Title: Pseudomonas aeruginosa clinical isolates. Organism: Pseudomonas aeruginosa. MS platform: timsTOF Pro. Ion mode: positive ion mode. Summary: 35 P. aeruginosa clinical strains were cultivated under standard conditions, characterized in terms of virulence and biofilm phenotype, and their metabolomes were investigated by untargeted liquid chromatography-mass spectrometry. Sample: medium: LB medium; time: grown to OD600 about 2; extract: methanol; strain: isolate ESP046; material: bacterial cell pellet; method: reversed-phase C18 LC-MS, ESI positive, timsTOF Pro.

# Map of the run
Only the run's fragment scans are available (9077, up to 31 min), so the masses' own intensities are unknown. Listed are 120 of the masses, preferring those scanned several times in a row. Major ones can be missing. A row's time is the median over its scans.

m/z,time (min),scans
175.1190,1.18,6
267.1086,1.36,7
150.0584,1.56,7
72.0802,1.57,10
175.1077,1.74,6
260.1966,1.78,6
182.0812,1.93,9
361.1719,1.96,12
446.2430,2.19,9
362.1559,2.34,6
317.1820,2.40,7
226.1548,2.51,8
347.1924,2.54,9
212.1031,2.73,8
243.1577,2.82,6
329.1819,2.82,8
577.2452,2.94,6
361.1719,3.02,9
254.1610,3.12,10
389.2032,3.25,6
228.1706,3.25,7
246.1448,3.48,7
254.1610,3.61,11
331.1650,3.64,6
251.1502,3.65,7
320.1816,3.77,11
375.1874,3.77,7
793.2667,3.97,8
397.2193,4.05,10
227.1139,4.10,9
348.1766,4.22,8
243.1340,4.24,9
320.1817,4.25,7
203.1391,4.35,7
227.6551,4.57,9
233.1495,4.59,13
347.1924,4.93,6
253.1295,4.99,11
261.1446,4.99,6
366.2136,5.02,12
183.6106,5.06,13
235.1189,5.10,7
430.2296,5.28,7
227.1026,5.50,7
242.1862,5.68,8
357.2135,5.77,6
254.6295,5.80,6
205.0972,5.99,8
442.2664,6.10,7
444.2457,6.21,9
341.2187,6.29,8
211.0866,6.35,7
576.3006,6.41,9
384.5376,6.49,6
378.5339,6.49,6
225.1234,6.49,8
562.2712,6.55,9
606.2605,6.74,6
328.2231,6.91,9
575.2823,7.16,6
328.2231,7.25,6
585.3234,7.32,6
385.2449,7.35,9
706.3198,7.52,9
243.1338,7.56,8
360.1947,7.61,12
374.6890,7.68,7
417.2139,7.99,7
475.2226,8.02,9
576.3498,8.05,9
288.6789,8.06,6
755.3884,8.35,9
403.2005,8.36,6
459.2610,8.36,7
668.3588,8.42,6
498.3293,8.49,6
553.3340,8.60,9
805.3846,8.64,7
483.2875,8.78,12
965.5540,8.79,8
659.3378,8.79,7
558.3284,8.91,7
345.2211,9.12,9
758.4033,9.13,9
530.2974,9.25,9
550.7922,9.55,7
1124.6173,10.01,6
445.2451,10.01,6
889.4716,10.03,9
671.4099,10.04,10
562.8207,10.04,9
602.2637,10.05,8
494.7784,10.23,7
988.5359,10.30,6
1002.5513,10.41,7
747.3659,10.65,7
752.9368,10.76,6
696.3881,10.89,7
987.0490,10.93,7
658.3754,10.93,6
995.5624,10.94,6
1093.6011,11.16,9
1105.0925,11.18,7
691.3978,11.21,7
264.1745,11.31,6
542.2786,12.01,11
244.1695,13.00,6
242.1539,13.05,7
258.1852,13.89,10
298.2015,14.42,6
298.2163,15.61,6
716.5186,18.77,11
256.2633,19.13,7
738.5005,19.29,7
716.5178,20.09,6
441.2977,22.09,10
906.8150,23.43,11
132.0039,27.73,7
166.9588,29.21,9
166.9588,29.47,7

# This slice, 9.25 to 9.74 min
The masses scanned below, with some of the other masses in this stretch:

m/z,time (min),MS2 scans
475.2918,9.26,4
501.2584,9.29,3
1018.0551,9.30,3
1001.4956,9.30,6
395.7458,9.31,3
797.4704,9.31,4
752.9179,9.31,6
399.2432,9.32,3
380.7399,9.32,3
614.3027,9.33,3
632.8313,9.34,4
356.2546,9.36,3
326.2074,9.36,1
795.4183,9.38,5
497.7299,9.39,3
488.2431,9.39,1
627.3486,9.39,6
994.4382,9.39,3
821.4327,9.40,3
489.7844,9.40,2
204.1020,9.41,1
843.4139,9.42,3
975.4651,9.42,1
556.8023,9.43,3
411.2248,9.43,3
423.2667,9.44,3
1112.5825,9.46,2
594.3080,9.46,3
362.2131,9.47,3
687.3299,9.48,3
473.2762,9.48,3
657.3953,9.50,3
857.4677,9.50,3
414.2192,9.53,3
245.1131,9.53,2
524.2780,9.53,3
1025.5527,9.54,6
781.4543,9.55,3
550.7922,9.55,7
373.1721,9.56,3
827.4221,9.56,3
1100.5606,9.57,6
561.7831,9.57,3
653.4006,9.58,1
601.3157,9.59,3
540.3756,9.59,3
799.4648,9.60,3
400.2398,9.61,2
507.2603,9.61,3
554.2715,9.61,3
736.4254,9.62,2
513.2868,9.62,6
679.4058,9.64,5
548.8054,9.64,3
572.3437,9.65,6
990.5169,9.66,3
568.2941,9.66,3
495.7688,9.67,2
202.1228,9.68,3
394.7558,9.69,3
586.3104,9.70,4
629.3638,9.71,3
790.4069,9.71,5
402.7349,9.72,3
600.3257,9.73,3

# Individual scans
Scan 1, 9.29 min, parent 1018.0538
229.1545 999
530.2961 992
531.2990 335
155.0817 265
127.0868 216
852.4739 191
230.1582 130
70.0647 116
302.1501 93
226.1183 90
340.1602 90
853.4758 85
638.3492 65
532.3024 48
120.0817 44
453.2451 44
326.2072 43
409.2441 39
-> Low-mass fragments fit 155.0817 C7H11N2O2+, 127.0868 C6H11N2O+, 70.0647 C4H8N+.

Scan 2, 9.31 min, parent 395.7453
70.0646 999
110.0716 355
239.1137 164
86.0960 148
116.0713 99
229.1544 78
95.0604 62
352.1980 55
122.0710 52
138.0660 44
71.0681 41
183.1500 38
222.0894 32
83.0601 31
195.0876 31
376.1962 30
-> Low-mass fragments fit 122.0710 C6H8N3+, 116.0713 C5H10NO2+, 110.0716 C5H8N3+, 95.0604 C5H7N2+, 86.0960 C5H12N+, 70.0646 C4H8N+. Possible markers: 110.0716 (histidine immonium), 70.0646 (proline immonium).

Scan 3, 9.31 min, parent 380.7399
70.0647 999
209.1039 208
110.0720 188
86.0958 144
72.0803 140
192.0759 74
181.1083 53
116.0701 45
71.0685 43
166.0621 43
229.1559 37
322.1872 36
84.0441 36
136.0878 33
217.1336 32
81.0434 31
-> Low-mass fragments fit 72.0803 C4H10N+, 70.0647 C4H8N+. Possible markers: 70.0647 (proline immonium).

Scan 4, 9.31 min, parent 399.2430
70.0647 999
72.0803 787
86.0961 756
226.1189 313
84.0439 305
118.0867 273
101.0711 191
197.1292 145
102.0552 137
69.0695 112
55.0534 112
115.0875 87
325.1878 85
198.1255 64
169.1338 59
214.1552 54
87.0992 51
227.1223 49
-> Low-mass fragments fit 169.1338 C9H17N2O+, 118.0867 C5H12NO2+, 102.0552 C4H8NO2+, 101.0711 C4H9N2O+, 86.0961 C5H12N+, 84.0439 C4H6NO+, 72.0803 C4H10N+, 70.0647 C4H8N+, 69.0695 C5H9+. Possible markers: 86.0961 (leucine or isoleucine immonium), 84.0439 (glutamate or glutamine fragment), 70.0647 (proline immonium).

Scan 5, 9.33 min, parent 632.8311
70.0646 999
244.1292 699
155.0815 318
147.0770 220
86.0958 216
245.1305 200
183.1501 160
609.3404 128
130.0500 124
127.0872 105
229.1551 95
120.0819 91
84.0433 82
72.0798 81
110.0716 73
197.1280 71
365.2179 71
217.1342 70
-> Low-mass fragments fit 155.0815 C7H11N2O2+, 147.0770 C5H11N2O3+, 130.0500 C5H8NO3+, 127.0872 C6H11N2O+, 110.0716 C5H8N3+, 86.0958 C5H12N+, 70.0646 C4H8N+. Possible markers: 86.0958 (leucine or isoleucine immonium), 70.0646 (proline immonium).

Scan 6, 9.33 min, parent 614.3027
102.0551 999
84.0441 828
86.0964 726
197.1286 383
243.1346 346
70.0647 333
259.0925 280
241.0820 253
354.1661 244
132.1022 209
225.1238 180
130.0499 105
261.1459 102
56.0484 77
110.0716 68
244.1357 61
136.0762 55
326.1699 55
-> Likely formula C27H43N5O11 ([M+H]+, ion C27H44N5O11+). (p = 0.94). Class: Polypeptides.
Ranked candidates for C27H43N5O11 [M+H]+:
- CC(C)CC(NC(=O)C(CCC(=O)O)NC(=O)C(CCC(=O)O)NC(=O)C(CC(C)C)NC(=O)C1CCC(=O)N1)C(=O)O (in silico) (0.11)
- CCC(C)C(NC(=O)C(CCC(=O)O)NC(=O)C(CCC(=O)O)NC(=O)C(NC(=O)C1CCC(=O)N1)C(C)CC)C(=O)O (in silico) (0.05)
- other (0.84)
Peaks:
- 354.1661 C16H24N3O6+
- 259.0925 C10H15N2O6+
- 243.1346 C11H19N2O4+
- 241.0820 C10H13N2O5+
- 225.1238 C11H17N2O3+
- 197.1286 C10H17N2O2+
- 136.0762 C8H10NO+
- 132.1022 C6H14NO2+
- 130.0499 C5H8NO3+
- 110.0716 C5H8N3+
- 102.0551 C4H8NO2+
- 86.0964 C5H12N+
- 84.0441 C4H6NO+
- 70.0647 C4H8N+

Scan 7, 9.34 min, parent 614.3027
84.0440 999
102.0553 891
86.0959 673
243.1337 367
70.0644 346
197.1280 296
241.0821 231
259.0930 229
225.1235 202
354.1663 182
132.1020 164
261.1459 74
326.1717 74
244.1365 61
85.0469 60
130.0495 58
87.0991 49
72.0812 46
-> Likely formula C27H43N5O11 ([M+H]+, ion C27H44N5O11+). (p = 0.93). Class: Polypeptides.
Ranked candidates for C27H43N5O11 [M+H]+:
- CC(C)CC(NC(=O)C(CCC(=O)O)NC(=O)C(CCC(=O)O)NC(=O)C(CC(C)C)NC(=O)C1CCC(=O)N1)C(=O)O (in silico) (0.11)
- CCC(C)C(NC(=O)C(CCC(=O)O)NC(=O)C(CCC(=O)O)NC(=O)C(NC(=O)C1CCC(=O)N1)C(C)CC)C(=O)O (in silico) (0.05)
- other (0.84)
Peaks:
- 354.1663 C16H24N3O6+
- 326.1717 C15H24N3O5+
- 259.0930 C10H15N2O6+
- 243.1337 C11H19N2O4+
- 241.0821 C10H13N2O5+
- 225.1235 C11H17N2O3+
- 197.1280 C10H17N2O2+
- 132.1020 C6H14NO2+
- 130.0495 C5H8NO3+
- 102.0553 C4H8NO2+
- 86.0959 C5H12N+
- 84.0440 C4H6NO+
- 72.0812 C4H10N+
- 70.0644 C4H8N+

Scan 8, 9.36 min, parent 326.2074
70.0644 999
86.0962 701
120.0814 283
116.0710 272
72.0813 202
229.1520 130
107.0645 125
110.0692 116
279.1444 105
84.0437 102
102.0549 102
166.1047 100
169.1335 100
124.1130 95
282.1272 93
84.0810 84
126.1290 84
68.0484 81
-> Tentative composition C16H28N3O4+. (p = 0.61). Class: Carboxylic acids and derivatives.
Peaks:
- 169.1335 C9H17N2O+
- 124.1130 C8H14N+
- 120.0814 C8H10N+
- 116.0710 C5H10NO2+
- 102.0549 C4H8NO2+
- 86.0962 C5H12N+
- 84.0810 C5H10N+
- 84.0437 C4H6NO+
- 72.0813 C4H10N+
- 70.0644 C4H8N+

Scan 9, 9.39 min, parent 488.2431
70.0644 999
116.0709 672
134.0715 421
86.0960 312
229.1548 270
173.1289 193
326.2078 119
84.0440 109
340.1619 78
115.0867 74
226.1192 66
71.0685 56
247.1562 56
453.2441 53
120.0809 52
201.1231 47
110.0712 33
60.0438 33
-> Low-mass fragments fit 173.1289 C8H17N2O2+, 134.0715 C7H8N3+, 120.0809 C8H10N+, 116.0709 C5H10NO2+, 115.0867 C5H11N2O+, 86.0960 C5H12N+, 84.0440 C4H6NO+. Possible markers: 86.0960 (leucine or isoleucine immonium).

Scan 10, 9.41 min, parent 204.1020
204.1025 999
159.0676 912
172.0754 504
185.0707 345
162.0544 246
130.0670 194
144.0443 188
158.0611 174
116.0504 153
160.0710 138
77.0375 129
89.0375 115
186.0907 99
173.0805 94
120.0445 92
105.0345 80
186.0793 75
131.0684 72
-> Tentative composition C12H14NO2+. The call may need more than this one scan. (p = 0.77).
Ranked candidates for C12H13NO2 [M+H]+:
- 1-hydroxy-2-propylquinolin-4-one, CCCc1cc(=O)c2ccccc2n1O (0.37)
- other (0.63)
Peaks:
- 204.1025 C12H14NO2+ precursor
- 186.0907 C12H12NO+ (H2O lost)
- 172.0754 C11H10NO+ (CH4O lost)
- 162.0544 C9H8NO2+ (C3H6 lost)
- 159.0676 C10H9NO+•
- 158.0611 C10H8NO+ (C2H6O lost)
- 144.0443 C9H6NO+ (C3H8O lost)
- 120.0445 C7H6NO+ (C5H8O lost)
- 116.0504 C8H6N+ (C4H8O2 lost)
- 105.0345 C7H5O+ (C5H9NO lost)

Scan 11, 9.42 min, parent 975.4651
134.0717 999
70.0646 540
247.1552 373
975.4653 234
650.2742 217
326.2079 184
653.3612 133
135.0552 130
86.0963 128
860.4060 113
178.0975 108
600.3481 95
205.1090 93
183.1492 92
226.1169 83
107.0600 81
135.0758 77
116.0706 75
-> Low-mass fragments fit 116.0706 C5H10NO2+, 107.0600 C6H7N2+, 86.0963 C5H12N+, 70.0646 C4H8N+. Possible markers: 70.0646 (proline immonium).

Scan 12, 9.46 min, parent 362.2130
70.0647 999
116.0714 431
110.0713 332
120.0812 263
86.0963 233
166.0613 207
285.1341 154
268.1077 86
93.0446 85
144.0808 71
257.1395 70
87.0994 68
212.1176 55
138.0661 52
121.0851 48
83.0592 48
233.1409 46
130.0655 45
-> Low-mass fragments fit 144.0808 C10H10N+, 138.0661 C6H8N3O+, 120.0812 C8H10N+, 110.0713 C5H8N3+, 93.0446 C5H5N2+, 86.0963 C5H12N+, 70.0647 C4H8N+. Possible markers: 120.0812 (phenylalanine immonium), 110.0713 (histidine immonium), 86.0963 (leucine or isoleucine immonium).

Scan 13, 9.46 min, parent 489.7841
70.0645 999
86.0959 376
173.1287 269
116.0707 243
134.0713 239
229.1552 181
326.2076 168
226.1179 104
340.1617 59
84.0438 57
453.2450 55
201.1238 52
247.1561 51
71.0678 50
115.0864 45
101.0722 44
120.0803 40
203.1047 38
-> Low-mass fragments fit 173.1287 C8H17N2O2+, 134.0713 C7H8N3+, 116.0707 C5H10NO2+, 86.0959 C5H12N+, 84.0438 C4H6NO+, 70.0645 C4H8N+. Possible markers: 86.0959 (leucine or isoleucine immonium), 70.0645 (proline immonium).

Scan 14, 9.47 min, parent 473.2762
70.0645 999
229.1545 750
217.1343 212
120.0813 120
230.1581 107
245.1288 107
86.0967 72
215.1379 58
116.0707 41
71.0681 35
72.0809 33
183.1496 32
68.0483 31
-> The ion is C25H37N4O5+. (p = 0.94).
Peaks:
- 245.1288 C14H17N2O2+
- 229.1545 C11H21N2O3+
- 217.1343 C13H17N2O+
- 120.0813 C8H10N+
- 116.0707 C5H10NO2+
- 86.0967 C5H12N+
- 70.0645 C4H8N+

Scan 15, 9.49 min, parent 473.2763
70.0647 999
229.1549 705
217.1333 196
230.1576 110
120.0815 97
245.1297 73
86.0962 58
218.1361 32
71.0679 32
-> The ion is C25H37N4O5+. (p = 0.94).
Peaks:
- 229.1549 C11H21N2O3+
- 217.1333 C13H17N2O+
- 120.0815 C8H10N+
- 86.0962 C5H12N+
- 70.0647 C4H8N+

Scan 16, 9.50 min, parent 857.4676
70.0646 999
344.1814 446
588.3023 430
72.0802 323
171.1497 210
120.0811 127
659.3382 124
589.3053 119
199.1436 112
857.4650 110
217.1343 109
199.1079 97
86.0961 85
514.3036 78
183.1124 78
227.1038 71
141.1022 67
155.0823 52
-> Low-mass fragments fit 171.1497 C9H19N2O+, 141.1022 C7H13N2O+, 120.0811 C8H10N+, 86.0961 C5H12N+, 72.0802 C4H10N+, 70.0646 C4H8N+. Possible markers: 70.0646 (proline immonium).

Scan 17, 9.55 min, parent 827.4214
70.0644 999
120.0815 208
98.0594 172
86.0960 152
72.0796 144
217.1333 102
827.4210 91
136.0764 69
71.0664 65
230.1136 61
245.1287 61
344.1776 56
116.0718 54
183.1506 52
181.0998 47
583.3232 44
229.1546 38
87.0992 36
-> Low-mass fragments fit 136.0764 C8H10NO+, 120.0815 C8H10N+, 86.0960 C5H12N+. Possible markers: 120.0815 (phenylalanine immonium), 86.0960 (leucine or isoleucine immonium).

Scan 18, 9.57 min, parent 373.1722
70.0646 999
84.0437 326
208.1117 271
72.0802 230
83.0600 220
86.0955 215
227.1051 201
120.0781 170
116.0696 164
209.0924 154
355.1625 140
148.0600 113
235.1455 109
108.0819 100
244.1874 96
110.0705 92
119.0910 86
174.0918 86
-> Tentative composition C15H25N4O7+. The call may need more than this one scan. (p = 0.53).
Ranked candidates for C15H24N4O7 [M+H]+:
- PyroGlu-Asp-Lys, NCCCCC(NC(=O)C(CC(=O)O)NC(=O)C1CCC(=O)N1)C(=O)O (0.15)
- other (0.85)
Peaks:
- 355.1625 C15H23N4O6+ (H2O lost)
- 227.1051 C13H13N3O+•
- 209.0924 C10H13N2O3+
- 174.0918 C11H12NO+
- 148.0600 C5H10NO4+
- 110.0705 C5H8N3+
- 84.0437 C4H6NO+
- 83.0600 C4H7N2+
- 72.0802 C4H10N+
- 70.0646 C4H8N+

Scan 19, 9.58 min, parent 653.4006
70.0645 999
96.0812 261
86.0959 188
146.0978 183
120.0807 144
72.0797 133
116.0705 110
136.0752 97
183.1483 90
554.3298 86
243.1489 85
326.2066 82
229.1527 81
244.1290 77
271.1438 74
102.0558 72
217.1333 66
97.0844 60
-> Low-mass fragments fit 120.0807 C8H10N+, 116.0705 C5H10NO2+, 96.0812 C6H10N+, 86.0959 C5H12N+, 70.0645 C4H8N+. Possible markers: 86.0959 (leucine or isoleucine immonium), 70.0645 (proline immonium).

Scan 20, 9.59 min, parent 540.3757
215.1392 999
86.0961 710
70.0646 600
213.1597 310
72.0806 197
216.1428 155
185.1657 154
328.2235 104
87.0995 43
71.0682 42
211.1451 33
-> Likely formula C27H49N5O6 ([M+H]+, ion C27H50N5O6+). (p = 0.96). Class: Polypeptides.
Peaks:
- 328.2235 C16H30N3O4+
- 215.1392 C10H19N2O3+
- 213.1597 C11H21N2O2+
- 185.1657 C10H21N2O+
- 86.0961 C5H12N+
- 72.0806 C4H10N+
- 70.0646 C4H8N+

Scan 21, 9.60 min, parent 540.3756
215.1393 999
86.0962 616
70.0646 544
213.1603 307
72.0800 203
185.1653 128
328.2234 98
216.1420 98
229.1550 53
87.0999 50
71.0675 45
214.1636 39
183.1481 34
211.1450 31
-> Likely formula C27H49N5O6 ([M+H]+, ion C27H50N5O6+). (p = 0.97). Class: Polypeptides.
Peaks:
- 328.2234 C16H30N3O4+
- 229.1550 C11H21N2O3+
- 215.1393 C10H19N2O3+
- 213.1603 C11H21N2O2+
- 185.1653 C10H21N2O+
- 86.0962 C5H12N+
- 72.0800 C4H10N+
- 70.0646 C4H8N+

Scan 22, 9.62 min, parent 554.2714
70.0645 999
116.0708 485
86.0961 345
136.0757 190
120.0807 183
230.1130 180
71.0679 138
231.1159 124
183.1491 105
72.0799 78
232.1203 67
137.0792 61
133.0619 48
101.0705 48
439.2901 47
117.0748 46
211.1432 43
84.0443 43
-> Low-mass fragments fit 136.0757 C8H10NO+, 120.0807 C8H10N+, 116.0708 C5H10NO2+, 86.0961 C5H12N+. Possible markers: 136.0757 (tyrosine immonium), 120.0807 (phenylalanine immonium), 86.0961 (leucine or isoleucine immonium).

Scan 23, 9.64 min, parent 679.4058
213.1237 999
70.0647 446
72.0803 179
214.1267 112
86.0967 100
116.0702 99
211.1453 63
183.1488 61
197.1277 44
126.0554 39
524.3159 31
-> Low-mass fragments fit 116.0702 C5H10NO2+, 86.0967 C5H12N+, 72.0803 C4H10N+, 70.0647 C4H8N+. Possible markers: 70.0647 (proline immonium).

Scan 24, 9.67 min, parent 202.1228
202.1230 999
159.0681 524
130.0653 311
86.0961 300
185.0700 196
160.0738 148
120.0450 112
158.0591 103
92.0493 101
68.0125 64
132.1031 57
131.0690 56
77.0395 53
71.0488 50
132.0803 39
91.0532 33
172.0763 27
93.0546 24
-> Likely formula C13H15NO ([M+H]+, ion C13H16NO+). (p = 0.99).
Ranked candidates for C13H15NO [M+H]+:
- 2-butyl-1H-quinolin-4-one, CCCCc1cc(=O)c2ccccc2[nH]1 (0.38)
- 2-(2-methylpropyl)-1H-quinolin-4-one, CC(C)Cc1cc(=O)c2ccccc2[nH]1 (0.16)
- other (0.46)
Peaks:
- 202.1230 C13H16NO+ precursor
- 172.0763 C11H10NO+ (C2H6 lost)
- 159.0681 C10H9NO+•
- 132.0803 C9H10N+ (C4H6O lost)
- 130.0653 C9H8N+ (C4H8O lost)
- 120.0450 C7H6NO+ (C6H10 lost)
- 92.0493 C6H6N+
- 86.0961 C5H12N+
- 77.0395 C6H5+
- 71.0488 C4H7O+
- 68.0125 C3H2NO+

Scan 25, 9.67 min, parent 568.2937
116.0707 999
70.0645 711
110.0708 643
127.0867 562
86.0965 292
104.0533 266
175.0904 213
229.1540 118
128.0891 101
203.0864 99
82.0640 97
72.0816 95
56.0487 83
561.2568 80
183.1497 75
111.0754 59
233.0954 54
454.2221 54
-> Low-mass fragments fit 127.0867 C6H11N2O+, 116.0707 C5H10NO2+, 110.0708 C5H8N3+, 86.0965 C5H12N+, 70.0645 C4H8N+. Possible markers: 110.0708 (histidine immonium), 86.0965 (leucine or isoleucine immonium), 70.0645 (proline immonium).

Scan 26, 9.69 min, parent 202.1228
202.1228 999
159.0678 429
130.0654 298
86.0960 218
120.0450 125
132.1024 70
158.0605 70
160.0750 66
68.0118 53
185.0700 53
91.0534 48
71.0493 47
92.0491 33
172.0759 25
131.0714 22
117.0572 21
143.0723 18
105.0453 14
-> Likely formula C13H15NO ([M+H]+, ion C13H16NO+). (p = 0.99). Class: Quinolines and derivatives.
Ranked candidates for C13H15NO [M+H]+:
- 2-butyl-1H-quinolin-4-one, CCCCc1cc(=O)c2ccccc2[nH]1 (0.38)
- 2-(2-methylpropyl)-1H-quinolin-4-one, CC(C)Cc1cc(=O)c2ccccc2[nH]1 (0.16)
- other (0.46)
Peaks:
- 202.1228 C13H16NO+ precursor
- 172.0759 C11H10NO+ (C2H6 lost)
- 160.0750 C10H10NO+ (C3H6 lost)
- 159.0678 C10H9NO+•
- 158.0605 C10H8NO+ (C3H8 lost)
- 130.0654 C9H8N+ (C4H8O lost)
- 120.0450 C7H6NO+ (C6H10 lost)
- 92.0491 C6H6N+
- 91.0534 C7H7+
- 86.0960 C5H12N+
- 71.0493 C4H7O+

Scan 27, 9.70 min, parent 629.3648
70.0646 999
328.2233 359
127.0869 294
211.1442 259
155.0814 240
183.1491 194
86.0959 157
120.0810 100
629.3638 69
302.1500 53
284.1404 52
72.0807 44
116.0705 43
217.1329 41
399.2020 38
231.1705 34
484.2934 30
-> Likely formula C32H48N6O7 ([M+H]+, ion C32H49N6O7+). (p = 0.97). Class: Polypeptides.
Ranked candidates for C32H48N6O7 [M+H]+:
- CCC(C)C(NC(=O)C1CCCN1C(=O)C(Cc1ccccc1)NC(=O)C1CCCN1C(=O)CN)C(=O)NC(C(=O)O)C(C)C (0.44)
- CC(C)CC(NC(=O)C1CCCN1C(=O)C(Cc1ccccc1)NC(=O)C1CCCN1C(=O)CN)C(=O)NC(C(=O)O)C(C)C (in silico) (0.07)
- other (0.49)
Peaks:
- 629.3638 C32H49N6O7+ precursor
- 328.2233 C16H30N3O4+
- 302.1500 C16H20N3O3+
- 284.1404 C16H18N3O2+
- 217.1329 C13H17N2O+
- 211.1442 C11H19N2O2+
- 183.1491 C10H19N2O+
- 155.0814 C7H11N2O2+
- 127.0869 C6H11N2O+
- 120.0810 C8H10N+
- 116.0705 C5H10NO2+
- 86.0959 C5H12N+
- 72.0807 C4H10N+
- 70.0646 C4H8N+

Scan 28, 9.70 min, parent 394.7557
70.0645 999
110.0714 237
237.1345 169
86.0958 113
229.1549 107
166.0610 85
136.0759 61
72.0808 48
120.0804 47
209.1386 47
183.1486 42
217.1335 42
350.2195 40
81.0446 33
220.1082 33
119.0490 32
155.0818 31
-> Low-mass fragments fit 136.0759 C8H10NO+, 110.0714 C5H8N3+, 86.0958 C5H12N+, 70.0645 C4H8N+. Possible markers: 110.0714 (histidine immonium), 70.0645 (proline immonium).

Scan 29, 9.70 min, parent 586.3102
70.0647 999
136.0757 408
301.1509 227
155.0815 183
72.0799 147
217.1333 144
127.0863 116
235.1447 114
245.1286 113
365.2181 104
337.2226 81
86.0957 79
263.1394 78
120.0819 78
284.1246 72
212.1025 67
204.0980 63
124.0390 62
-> Low-mass fragments fit 155.0815 C7H11N2O2+, 136.0757 C8H10NO+, 70.0647 C4H8N+. Possible markers: 136.0757 (tyrosine immonium), 70.0647 (proline immonium).

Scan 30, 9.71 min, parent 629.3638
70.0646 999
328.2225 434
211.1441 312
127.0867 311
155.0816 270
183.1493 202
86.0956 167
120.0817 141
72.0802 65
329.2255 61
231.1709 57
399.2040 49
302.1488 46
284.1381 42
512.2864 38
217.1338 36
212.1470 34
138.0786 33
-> Likely formula C32H48N6O7 ([M+H]+, ion C32H49N6O7+). (p = 0.97). Class: Polypeptides.
Ranked candidates for C32H48N6O7 [M+H]+:
- CCC(C)C(NC(=O)C1CCCN1C(=O)C(Cc1ccccc1)NC(=O)C1CCCN1C(=O)CN)C(=O)NC(C(=O)O)C(C)C (0.44)
- CC(C)CC(NC(=O)C1CCCN1C(=O)C(Cc1ccccc1)NC(=O)C1CCCN1C(=O)CN)C(=O)NC(C(=O)O)C(C)C (in silico) (0.07)
- other (0.49)
Peaks:
- 399.2040 C21H27N4O4+
- 328.2225 C16H30N3O4+
- 231.1709 C11H23N2O3+
- 211.1441 C11H19N2O2+
- 183.1493 C10H19N2O+
- 155.0816 C7H11N2O2+
- 127.0867 C6H11N2O+
- 120.0817 C8H10N+
- 86.0956 C5H12N+
- 72.0802 C4H10N+
- 70.0646 C4H8N+

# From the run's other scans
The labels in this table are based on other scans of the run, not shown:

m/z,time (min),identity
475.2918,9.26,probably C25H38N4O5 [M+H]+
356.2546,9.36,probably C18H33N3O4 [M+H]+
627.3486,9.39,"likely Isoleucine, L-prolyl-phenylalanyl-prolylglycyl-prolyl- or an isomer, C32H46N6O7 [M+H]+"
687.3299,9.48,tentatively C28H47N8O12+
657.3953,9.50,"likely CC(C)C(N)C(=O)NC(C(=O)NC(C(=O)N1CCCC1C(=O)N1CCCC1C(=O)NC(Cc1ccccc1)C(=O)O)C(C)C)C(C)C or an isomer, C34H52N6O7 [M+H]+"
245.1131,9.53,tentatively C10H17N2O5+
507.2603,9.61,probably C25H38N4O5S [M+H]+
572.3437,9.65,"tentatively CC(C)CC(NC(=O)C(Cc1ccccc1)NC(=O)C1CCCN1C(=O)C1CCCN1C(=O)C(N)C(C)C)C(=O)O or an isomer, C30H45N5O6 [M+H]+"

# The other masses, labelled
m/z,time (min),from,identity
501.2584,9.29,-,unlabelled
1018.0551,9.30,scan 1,unlabelled
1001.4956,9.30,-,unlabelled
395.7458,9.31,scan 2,unlabelled
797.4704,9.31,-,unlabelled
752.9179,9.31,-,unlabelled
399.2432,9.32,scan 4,unlabelled
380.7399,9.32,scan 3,unlabelled
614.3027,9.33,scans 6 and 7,probably C27H43N5O11 [M+H]+
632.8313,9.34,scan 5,unlabelled
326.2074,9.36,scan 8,tentatively C16H28N3O4+
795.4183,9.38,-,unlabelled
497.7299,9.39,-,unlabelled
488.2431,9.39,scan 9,unlabelled
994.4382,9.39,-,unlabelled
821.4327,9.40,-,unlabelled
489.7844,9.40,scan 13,unlabelled
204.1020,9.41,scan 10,tentatively C12H14NO2+
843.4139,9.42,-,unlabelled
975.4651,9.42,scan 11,unlabelled
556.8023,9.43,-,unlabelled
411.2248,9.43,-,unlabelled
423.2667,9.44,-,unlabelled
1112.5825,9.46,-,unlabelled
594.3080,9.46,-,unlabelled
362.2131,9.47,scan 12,unlabelled
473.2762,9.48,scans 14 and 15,C25H37N4O5+
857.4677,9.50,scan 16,unlabelled
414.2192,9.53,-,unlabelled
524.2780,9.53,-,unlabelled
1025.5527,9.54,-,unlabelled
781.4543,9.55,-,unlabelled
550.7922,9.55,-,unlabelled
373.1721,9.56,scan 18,tentatively C15H25N4O7+
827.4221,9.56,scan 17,unlabelled
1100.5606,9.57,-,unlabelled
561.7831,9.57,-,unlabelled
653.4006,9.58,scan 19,unlabelled
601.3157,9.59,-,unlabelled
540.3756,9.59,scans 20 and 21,probably C27H49N5O6 [M+H]+
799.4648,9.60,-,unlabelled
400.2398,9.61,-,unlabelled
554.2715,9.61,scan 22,unlabelled
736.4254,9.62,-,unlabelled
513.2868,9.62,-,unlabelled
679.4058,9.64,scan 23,unlabelled
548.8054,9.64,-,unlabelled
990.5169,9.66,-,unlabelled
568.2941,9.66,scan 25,unlabelled
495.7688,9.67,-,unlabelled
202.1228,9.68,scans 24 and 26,probably C13H15NO [M+H]+
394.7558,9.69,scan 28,unlabelled
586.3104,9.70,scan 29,unlabelled
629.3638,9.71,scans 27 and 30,probably C32H48N6O7 [M+H]+
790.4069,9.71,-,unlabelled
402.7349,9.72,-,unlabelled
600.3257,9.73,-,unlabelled